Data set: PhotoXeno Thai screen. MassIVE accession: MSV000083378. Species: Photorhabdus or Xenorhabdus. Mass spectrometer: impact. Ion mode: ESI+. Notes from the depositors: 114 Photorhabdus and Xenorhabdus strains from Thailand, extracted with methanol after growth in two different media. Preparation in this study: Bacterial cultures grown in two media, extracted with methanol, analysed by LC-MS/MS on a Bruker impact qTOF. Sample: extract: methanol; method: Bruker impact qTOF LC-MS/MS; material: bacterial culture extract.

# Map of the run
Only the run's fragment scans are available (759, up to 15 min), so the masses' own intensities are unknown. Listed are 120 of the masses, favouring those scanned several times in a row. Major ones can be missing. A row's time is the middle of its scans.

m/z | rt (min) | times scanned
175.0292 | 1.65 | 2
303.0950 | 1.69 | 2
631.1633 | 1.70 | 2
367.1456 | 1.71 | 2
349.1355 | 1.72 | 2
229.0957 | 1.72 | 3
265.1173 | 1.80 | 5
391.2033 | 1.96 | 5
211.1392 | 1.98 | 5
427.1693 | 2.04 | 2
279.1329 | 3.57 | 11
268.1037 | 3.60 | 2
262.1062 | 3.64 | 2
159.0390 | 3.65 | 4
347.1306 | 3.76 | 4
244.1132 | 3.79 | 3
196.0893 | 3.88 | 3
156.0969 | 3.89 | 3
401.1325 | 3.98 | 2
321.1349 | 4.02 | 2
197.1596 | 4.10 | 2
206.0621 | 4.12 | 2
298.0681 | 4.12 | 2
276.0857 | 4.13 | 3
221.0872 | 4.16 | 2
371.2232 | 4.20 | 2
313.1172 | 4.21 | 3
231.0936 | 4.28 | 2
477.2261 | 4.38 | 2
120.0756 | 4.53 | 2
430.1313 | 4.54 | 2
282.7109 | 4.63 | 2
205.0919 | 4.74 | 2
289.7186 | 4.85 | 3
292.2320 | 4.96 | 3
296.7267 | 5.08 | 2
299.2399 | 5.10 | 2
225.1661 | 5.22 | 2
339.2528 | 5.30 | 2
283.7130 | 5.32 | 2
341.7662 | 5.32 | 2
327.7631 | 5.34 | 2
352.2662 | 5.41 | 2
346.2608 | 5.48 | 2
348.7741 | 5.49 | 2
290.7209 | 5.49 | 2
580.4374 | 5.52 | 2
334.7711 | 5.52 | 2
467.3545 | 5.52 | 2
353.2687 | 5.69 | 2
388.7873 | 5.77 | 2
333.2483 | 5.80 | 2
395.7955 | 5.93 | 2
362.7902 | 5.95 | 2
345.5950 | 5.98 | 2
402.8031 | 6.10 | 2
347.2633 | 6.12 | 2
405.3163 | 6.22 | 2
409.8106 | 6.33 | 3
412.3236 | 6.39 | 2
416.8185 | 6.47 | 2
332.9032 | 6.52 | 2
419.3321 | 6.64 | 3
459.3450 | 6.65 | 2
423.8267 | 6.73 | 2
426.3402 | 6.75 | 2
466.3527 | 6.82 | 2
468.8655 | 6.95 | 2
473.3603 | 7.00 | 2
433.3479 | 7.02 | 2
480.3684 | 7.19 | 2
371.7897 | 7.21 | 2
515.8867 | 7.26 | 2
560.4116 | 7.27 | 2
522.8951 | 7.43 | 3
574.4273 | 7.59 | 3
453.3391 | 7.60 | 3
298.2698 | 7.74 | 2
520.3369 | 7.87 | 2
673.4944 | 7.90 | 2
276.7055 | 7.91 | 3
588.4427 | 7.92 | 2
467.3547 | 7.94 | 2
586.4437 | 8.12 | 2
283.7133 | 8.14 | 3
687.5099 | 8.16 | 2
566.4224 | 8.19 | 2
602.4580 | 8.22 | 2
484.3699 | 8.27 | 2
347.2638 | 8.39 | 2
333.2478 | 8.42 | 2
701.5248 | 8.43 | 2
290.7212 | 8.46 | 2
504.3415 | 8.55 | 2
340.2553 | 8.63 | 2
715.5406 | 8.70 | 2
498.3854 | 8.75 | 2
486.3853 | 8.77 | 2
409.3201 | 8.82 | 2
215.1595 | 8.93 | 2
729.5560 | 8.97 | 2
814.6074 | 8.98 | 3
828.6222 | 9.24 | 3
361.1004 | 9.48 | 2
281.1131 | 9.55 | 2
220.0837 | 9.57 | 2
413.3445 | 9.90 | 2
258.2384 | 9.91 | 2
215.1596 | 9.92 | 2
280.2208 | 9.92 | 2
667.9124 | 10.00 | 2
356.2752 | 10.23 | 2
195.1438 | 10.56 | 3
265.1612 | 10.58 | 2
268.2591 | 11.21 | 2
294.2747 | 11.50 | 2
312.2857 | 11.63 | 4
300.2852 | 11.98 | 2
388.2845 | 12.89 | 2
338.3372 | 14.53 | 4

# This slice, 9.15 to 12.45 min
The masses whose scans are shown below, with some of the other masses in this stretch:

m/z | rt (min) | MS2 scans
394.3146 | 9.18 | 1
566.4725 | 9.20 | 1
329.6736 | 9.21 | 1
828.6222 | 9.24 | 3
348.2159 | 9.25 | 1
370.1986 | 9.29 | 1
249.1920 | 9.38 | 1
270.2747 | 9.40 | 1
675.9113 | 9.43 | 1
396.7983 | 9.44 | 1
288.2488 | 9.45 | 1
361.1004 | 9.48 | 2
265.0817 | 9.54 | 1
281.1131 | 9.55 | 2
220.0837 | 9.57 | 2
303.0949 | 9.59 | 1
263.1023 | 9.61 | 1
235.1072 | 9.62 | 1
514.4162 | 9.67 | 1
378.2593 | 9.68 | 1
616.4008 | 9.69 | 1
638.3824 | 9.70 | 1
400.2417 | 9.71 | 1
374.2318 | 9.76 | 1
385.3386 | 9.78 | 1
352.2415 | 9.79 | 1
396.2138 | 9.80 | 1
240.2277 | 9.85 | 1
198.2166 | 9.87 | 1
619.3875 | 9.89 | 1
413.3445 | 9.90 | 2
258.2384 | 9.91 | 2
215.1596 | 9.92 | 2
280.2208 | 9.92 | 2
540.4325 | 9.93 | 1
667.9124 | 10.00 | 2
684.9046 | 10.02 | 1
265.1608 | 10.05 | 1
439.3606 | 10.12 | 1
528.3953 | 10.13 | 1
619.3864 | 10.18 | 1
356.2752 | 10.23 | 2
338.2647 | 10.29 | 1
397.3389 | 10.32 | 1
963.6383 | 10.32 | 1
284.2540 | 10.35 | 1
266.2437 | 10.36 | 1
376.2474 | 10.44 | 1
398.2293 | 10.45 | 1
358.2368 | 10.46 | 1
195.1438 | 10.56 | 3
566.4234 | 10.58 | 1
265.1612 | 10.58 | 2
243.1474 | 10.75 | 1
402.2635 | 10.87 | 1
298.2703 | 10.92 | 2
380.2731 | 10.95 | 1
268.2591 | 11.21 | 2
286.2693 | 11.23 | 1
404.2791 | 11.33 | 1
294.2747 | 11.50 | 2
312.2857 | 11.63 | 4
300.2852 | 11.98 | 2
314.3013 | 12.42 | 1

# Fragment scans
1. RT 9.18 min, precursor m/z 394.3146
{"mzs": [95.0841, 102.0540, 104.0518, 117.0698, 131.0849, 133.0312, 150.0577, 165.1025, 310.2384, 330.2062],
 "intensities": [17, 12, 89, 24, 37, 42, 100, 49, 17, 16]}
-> Low-mass fragments fit 102.0540 C4H8NO2+.

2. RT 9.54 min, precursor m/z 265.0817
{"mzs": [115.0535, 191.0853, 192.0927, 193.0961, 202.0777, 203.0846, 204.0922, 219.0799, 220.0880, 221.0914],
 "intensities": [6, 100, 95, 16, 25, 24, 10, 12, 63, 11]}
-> C17H13O3+; most likely C17H12O3 as [M+H]+. No structure assigned. Confidence 0.84.
Possible structures (probability):
- 5% Ralfuranone J, O=C1OC(O)C(c2ccccc2)=C1C(O)c1ccccc1 as [M+H-H2O]+
- 4% O=C1OC(=O)C(c2ccccc2)=C1Cc1ccccc1 as [M+H]+
- 3% 4,5-diphenylfuran-3-carboxylic acid, O=C(O)c1coc(-c2ccccc2)c1-c1ccccc1 as [M+H]+
- 88% none of these
Assigned peaks:
- 115.0535 C9H7+
- 191.0853 C15H11+ (loss of C2H2O3)
- 203.0846 C16H11+ (loss of CH2O3)
- 219.0799 C16H11O+ (loss of CH2O2)

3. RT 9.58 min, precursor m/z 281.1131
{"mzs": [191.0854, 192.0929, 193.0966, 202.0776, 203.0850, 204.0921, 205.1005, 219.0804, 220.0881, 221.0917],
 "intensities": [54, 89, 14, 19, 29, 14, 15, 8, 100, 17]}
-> Ranked ion formulas (unconfirmed): C18H17O3+, score 0.27; C16H18NaO3+, score 0.09.

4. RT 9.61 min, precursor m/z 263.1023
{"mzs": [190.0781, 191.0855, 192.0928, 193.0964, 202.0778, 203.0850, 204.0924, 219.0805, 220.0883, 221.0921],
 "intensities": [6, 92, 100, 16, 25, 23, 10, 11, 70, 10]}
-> Ranked ion formulas (unconfirmed): C18H15O2+, score 0.21.

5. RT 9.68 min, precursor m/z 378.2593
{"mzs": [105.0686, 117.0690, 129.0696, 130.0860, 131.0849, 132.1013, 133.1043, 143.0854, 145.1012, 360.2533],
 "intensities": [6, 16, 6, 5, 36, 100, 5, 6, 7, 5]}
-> C22H36NO4+; most likely C22H35NO4 as [M+H]+. No structure assigned. Confidence 0.99. Likely class: Carboxylic acids and derivatives.
Assigned peaks:
- 105.0686 C8H9+
- 117.0690 C9H9+
- 129.0696 C10H9+
- 130.0860 C6H12NO2+
- 131.0849 C10H11+
- 132.1013 C6H14NO2+
- 143.0854 C11H11+
- 145.1012 C11H13+
- 360.2533 C22H34NO3+ (loss of H2O)

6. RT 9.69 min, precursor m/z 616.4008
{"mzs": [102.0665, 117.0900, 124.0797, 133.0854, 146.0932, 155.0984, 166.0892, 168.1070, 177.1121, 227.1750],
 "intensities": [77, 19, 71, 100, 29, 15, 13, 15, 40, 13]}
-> C33H54N5O6+; most likely C33H53N5O6 as [M+H]+. No structure assigned. A better scan would help confirm this. Confidence 0.84.
Assigned peaks:
- 102.0665 C3H8N3O+
- 117.0900 C6H13O2+
- 227.1750 C12H23N2O2+

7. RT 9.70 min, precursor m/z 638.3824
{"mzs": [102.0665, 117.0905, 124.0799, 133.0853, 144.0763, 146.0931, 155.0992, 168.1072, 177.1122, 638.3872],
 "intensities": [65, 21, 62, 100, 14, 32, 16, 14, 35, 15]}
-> Appears at about the same time as scan 6, and together they fit one molecule, C33H53N5O6, as [M+H]+ there and [M+Na]+ here. That would make the ion C33H53N5NaO6+.
Assigned peaks:
- 102.0665 C3H8N3O+
- 117.0905 C6H13O2+
- 638.3872 precursor

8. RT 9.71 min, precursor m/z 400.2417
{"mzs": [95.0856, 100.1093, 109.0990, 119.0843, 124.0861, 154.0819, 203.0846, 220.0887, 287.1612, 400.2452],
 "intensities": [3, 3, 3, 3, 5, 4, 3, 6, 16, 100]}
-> Appears at about the same time as scan 5, and the two masses fit one molecule, C22H35NO4, as [M+H]+ there and [M+Na]+ here. The ion is then C22H35NNaO4+.
Assigned peaks:
- 95.0856 C7H11+
- 154.0819 C6H13NNaO2+
- 203.0846 C16H11+
- 400.2452 precursor

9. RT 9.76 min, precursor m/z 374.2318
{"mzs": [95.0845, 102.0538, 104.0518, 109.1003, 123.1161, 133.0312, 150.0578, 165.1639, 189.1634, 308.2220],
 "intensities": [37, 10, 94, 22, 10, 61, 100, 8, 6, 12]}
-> Level 3: related to the [M+H]+ ion of 3-hydroxylauroyl methionine, CCCCCCCCCC(O)CC(=O)NC(CCSC)C(=O)O, with +C2H2 (+26.0157 Da). Formula C19H35NO4S, [M+H]+. Likely change: C2H2 more (two carbons and a double bond). Treat the relationship as a lead only.
Assigned peaks:
- 95.0845 C7H11+
- 102.0538 C4H8NO2+
- 104.0518 C4H10NS+
- 109.1003 C8H13+
- 123.1161 C9H15+
- 133.0312 C5H9O2S+
- 150.0578 C5H12NO2S+
- 189.1634 C14H21+

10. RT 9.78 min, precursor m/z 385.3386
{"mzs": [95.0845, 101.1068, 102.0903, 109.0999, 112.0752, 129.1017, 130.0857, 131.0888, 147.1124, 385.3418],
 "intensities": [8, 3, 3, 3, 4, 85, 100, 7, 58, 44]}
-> [M+H]+ of C22H44N2O3; a weak lead is Lys-C16:0, CCCCCCCCCCCCCCCC(=O)NC(CCCCN)C(=O)O or something close to it. Confidence 0.59.
Assigned peaks:
- 95.0845 C7H11+
- 130.0857 C6H12NO2+
- 147.1124 C6H15N2O2+
- 385.3418 precursor

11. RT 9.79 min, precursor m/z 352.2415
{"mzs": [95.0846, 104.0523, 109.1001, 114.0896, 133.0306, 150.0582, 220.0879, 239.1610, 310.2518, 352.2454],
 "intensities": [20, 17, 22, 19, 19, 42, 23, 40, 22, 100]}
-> Ion formula C18H35NNaO4+; adduct and structure open. This ion alone may not settle the call.

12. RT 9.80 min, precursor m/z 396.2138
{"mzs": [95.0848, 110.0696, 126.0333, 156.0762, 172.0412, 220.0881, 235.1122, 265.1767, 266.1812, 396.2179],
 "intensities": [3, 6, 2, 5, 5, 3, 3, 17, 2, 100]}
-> Elutes with scan 9, and the two masses fit one molecule, C19H35NO4S, as [M+H]+ there and [M+Na]+ here. Without that clue: Ranked ion formulas (unconfirmed): C16H34N3O6S+, score 0.09.

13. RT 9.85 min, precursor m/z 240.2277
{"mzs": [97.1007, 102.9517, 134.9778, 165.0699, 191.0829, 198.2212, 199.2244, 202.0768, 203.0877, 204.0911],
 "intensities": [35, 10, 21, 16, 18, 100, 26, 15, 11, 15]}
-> Ion formula probably C15H30NO+. A better scan would help confirm this. Confidence 0.79.
Assigned peaks:
- 97.1007 C7H13+
- 198.2212 C13H28N+ (loss of C2H2O)

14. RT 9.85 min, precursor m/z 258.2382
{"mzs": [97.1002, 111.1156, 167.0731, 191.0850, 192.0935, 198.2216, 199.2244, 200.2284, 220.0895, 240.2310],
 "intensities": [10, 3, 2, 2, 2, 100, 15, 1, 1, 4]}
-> Ion formula probably C15H32NO2+. This ion alone may not settle the call. Confidence 0.76.
Assigned peaks:
- 97.1002 C7H13+
- 198.2216 C13H28N+ (loss of C2H4O2)
- 240.2310 C15H30NO+ (loss of H2O)

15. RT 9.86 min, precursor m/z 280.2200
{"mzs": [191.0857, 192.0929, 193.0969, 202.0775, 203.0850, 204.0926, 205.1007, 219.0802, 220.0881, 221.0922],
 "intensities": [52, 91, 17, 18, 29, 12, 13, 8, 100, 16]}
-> Ion formula probably C15H31NNaO2+. This ion alone may not settle the call. Some main peaks are unassigned, so the spectrum may be mixed.

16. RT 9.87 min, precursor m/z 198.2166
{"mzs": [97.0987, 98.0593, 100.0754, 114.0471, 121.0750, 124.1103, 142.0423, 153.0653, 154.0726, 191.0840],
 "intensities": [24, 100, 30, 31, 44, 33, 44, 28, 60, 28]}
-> Unknown.

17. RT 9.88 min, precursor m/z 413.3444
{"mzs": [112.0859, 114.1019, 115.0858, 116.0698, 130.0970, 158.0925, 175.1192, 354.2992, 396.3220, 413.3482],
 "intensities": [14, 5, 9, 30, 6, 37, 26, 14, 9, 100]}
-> [M+H]+ of C22H44N4O3; probably C16:0 N-Acyl Arginine, CCCCCCCCCCCCCCCC(=O)NC(CCCN=C(N)N)C(=O)O or a near isomer. Confidence 0.71.
Assigned peaks:
- 112.0859 C5H10N3+
- 114.1019 C5H12N3+
- 115.0858 C5H11N2O+
- 116.0698 C5H10NO2+
- 130.0970 C5H12N3O+
- 158.0925 C6H12N3O2+
- 354.2992 C21H40NO3+ (loss of CH5N3)
- 396.3220 C22H42N3O3+ (loss of NH3)
- 413.3482 precursor

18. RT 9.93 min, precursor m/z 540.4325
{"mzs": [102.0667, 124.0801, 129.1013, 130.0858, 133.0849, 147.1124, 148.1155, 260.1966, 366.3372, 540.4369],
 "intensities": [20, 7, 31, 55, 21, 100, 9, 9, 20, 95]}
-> Ion formula probably C30H58N3O5+. Confidence 0.65.
Assigned peaks:
- 102.0667 C3H8N3O+
- 130.0858 C6H12NO2+
- 147.1124 C6H15N2O2+
- 366.3372 C23H44NO2+
- 540.4369 precursor

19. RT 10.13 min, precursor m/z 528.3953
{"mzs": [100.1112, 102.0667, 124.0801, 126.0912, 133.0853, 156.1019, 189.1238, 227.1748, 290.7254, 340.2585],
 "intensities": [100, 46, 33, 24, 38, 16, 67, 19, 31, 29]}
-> Ion formula probably C28H54N3O6+. A better scan would help confirm this. Confidence 0.68.
Assigned peaks:
- 100.1112 C6H14N+
- 102.0667 C3H8N3O+
- 126.0912 C7H12NO+
- 156.1019 C8H14NO2+
- 189.1238 C8H17N2O3+
- 227.1748 C12H23N2O2+
- 340.2585 C18H34N3O3+

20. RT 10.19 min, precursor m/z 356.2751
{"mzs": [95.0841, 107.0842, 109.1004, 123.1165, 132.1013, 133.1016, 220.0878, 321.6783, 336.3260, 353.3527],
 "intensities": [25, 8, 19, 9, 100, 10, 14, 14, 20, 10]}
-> C20H38NO4+; most likely C20H37NO4 as [M+H]+. No structure assigned. Confidence 0.95. Likely class: Carboxylic acids and derivatives.
Assigned peaks:
- 95.0841 C7H11+
- 107.0842 C8H11+
- 109.1004 C8H13+
- 123.1165 C9H15+
- 132.1013 C6H14NO2+
- 133.1016 C10H13+

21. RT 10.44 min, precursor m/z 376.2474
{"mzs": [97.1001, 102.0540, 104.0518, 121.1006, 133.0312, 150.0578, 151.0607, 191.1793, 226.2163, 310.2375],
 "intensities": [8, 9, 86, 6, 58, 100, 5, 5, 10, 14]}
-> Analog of FA 14:1 amide of methionine; mass difference +18.0106, +H2O. That gives C19H38NO4S+. Reads as water added: a hydrated form, or a less dehydrated ion of the same compound.
Assigned peaks:
- 97.1001 C7H13+
- 102.0540 C4H8NO2+
- 104.0518 C4H10NS+
- 121.1006 C9H13+
- 133.0312 C5H9O2S+
- 150.0578 C5H12NO2S+
- 191.1793 C14H23+
- 310.2375 C18H32NO3+

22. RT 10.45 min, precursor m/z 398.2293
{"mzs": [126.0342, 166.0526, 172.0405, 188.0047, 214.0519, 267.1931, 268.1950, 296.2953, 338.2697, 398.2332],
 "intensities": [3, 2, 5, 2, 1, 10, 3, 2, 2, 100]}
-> C19H37NNaO4S+; most likely C19H37NO4S as [M+Na]+. No structure assigned. Confidence 0.97.
Possible structures for C19H37NO4S [M+Na]+ (probability):
- 17% 3-hydroxytetradecanoyl methionine, CCCCCCCCCCCC(O)CC(=O)NC(CCSC)C(=O)O (in silico)
- 83% none of these
Assigned peaks:
- 166.0526 C5H12NO3S+
- 398.2332 precursor

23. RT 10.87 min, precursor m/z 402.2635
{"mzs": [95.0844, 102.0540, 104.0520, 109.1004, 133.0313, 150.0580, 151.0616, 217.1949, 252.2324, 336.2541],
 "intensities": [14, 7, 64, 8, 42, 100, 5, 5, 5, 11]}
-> Level 3: related to the [M+H]+ ion of 3-hydroxytetradecanoyl methionine, CCCCCCCCCCCC(O)CC(=O)NC(CCSC)C(=O)O, with +C2H2 (+26.0157 Da). Formula C21H39NO4S, [M+H]+. Most simply C2H2 more (two carbons and a double bond), position undetermined. The link is tentative.
Assigned peaks:
- 95.0844 C7H11+
- 102.0540 C4H8NO2+
- 104.0520 C4H10NS+
- 109.1004 C8H13+
- 133.0313 C5H9O2S+
- 150.0580 C5H12NO2S+
- 252.2324 C16H30NO+

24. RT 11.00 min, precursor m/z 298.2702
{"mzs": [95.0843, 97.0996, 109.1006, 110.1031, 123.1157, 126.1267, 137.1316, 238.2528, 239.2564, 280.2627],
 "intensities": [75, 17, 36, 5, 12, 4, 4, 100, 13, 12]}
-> C18H36NO2+; most likely C18H35NO2 as [M+H]+. No structure assigned. Confidence 0.73.
Possible structures for C18H35NO2 [M+H]+ (probability):
- 12% CC(=O)NCCCCCCCC=CCCCCCCCO (in silico)
- 3% C=CCCCCCCCCCCCC(O)C(C)NC(C)=O (in silico)
- 85% none of these
Assigned peaks:
- 95.0843 C7H11+
- 97.0996 C7H13+
- 109.1006 C8H13+
- 123.1157 C9H15+
- 126.1267 C8H16N+
- 137.1316 C10H17+
- 238.2528 C16H32N+ (loss of C2H4O2)
- 280.2627 C18H34NO+ (loss of H2O)

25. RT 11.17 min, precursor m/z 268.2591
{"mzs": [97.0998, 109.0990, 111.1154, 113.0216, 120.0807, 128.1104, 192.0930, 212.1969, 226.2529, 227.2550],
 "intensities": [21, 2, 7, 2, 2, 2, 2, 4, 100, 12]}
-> Ion formula C17H34NO+; adduct and structure open. Confidence 0.97.
Possible structures for C17H33NO [M+H]+ (probability):
- 17% CCCCC=CCCCCCCCCCNC(C)=O (in silico)
- 83% none of these
Assigned peaks:
- 97.0998 C7H13+
- 111.1154 C8H15+
- 226.2529 C15H32N+ (loss of C2H2O)

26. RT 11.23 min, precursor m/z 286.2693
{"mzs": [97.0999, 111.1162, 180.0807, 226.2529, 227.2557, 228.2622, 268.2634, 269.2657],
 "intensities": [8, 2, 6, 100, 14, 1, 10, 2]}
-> C17H36NO2+; most likely C17H35NO2 as [M+H]+. No structure assigned. Confidence 0.99.
Assigned peaks:
- 97.0999 C7H13+
- 226.2529 C15H32N+ (loss of C2H4O2)
- 268.2634 C17H34NO+ (loss of H2O)

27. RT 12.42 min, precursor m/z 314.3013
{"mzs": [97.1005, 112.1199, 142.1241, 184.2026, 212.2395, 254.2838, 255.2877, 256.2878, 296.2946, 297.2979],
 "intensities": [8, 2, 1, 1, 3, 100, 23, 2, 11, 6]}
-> C19H40NO2+; most likely C19H39NO2 as [M+H]+. No structure assigned. Confidence 0.99.
Possible structures for C19H39NO2 [M+H]+ (probability):
- 10% CCCCCCCCCCCCCCC(O)C(C)NC(C)=O (in silico)
- 90% none of these
Assigned peaks:
- 97.1005 C7H13+
- 254.2838 C17H36N+ (loss of C2H4O2)
- 296.2946 C19H38NO+ (loss of H2O)

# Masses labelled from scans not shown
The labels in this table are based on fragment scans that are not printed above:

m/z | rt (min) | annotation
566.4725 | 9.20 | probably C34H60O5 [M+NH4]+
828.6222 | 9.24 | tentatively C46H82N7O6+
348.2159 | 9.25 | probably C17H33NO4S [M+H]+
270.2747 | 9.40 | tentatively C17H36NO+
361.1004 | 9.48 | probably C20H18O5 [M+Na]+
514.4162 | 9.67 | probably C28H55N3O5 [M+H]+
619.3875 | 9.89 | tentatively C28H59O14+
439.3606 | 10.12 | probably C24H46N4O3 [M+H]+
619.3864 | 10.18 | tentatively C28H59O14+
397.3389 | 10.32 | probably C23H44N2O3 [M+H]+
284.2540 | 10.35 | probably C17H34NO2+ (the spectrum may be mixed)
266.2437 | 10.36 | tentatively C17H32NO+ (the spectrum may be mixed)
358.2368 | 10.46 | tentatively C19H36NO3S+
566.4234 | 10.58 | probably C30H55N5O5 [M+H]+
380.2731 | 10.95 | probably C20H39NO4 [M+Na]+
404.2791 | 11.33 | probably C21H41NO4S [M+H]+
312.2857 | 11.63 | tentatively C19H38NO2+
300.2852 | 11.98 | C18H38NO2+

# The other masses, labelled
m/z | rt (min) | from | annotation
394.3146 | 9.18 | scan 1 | not assigned
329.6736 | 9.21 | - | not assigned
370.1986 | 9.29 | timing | probably [M+Na]+ of the molecule that gives 348.2159 (C17H33NO4S)
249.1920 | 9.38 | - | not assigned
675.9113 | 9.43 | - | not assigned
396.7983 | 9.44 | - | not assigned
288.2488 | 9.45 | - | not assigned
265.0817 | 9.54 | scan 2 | probably C17H12O3 [M+H]+
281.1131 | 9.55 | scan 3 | not assigned
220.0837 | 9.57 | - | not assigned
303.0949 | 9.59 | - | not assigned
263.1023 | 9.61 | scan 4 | not assigned
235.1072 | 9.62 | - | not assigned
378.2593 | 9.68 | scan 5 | probably C22H35NO4 [M+H]+
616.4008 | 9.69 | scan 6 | probably C33H53N5O6 [M+H]+
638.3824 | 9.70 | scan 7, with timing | probably [M+Na]+ of the molecule that gives 616.4008 (C33H53N5O6)
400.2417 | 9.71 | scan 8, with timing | probably [M+Na]+ of the molecule that gives 378.2593 (C22H35NO4)
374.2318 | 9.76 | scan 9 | probably C19H35NO4S [M+H]+
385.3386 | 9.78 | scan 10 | tentatively Lys-C16:0 or an isomer, C22H44N2O3 [M+H]+
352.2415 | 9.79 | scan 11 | probably C18H35NNaO4+
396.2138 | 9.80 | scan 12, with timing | probably [M+Na]+ of the molecule that gives 374.2318 (C19H35NO4S)
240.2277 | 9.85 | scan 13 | tentatively C15H30NO+
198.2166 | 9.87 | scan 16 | not assigned
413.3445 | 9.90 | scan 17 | likely C16:0 N-Acyl Arginine or an isomer, C22H44N4O3 [M+H]+
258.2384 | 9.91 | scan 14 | tentatively C15H32NO2+
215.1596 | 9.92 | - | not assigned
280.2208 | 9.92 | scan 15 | tentatively C15H31NNaO2+ (the spectrum may be mixed)
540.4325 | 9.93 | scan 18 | tentatively C30H58N3O5+
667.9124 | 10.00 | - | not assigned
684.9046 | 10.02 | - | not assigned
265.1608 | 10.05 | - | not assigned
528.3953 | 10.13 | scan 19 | tentatively C28H54N3O6+
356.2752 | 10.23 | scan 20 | probably C20H37NO4 [M+H]+
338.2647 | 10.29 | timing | probably [M+H-H2O]+ of the molecule that gives 356.2752 (C20H37NO4)
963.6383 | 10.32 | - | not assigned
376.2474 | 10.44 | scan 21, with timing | probably [M+H]+ of the molecule that gives 398.2293 (C19H37NO4S)
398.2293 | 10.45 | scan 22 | probably C19H37NO4S [M+Na]+
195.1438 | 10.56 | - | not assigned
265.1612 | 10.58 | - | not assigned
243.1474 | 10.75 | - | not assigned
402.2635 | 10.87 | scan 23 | probably C21H39NO4S [M+H]+
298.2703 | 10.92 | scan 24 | probably C18H35NO2 [M+H]+
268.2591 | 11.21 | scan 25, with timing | probably [M+H-H2O]+ of the molecule that gives 286.2693 (C17H35NO2)
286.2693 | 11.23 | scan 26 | probably C17H35NO2 [M+H]+
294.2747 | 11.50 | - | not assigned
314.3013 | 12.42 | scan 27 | probably C19H39NO2 [M+H]+

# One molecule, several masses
- At 9.25 min, 2 masses probably come from one molecule, C17H33NO4S: 348.2159 [M+H]+ and 370.1986 [M+Na]+.
- At 9.68 min, 2 masses probably come from one molecule, C22H35NO4: 378.2593 [M+H]+ and 400.2417 [M+Na]+.
- At 9.69 min, 2 masses probably come from one molecule, C33H53N5O6: 616.4008 [M+H]+ and 638.3824 [M+Na]+.
- At 9.76 min, 2 masses probably come from one molecule, C19H35NO4S: 374.2318 [M+H]+ and 396.2138 [M+Na]+.
- At 10.23 min, 2 masses probably come from one molecule, C20H37NO4: 356.2752 [M+H]+ and 338.2647 [M+H-H2O]+.
- At 10.45 min, 2 masses probably come from one molecule, C19H37NO4S: 398.2293 [M+Na]+ and 376.2474 [M+H]+.
- At 11.23 min, 2 masses probably come from one molecule, C17H35NO2: 286.2693 [M+H]+ and 268.2591 [M+H-H2O]+.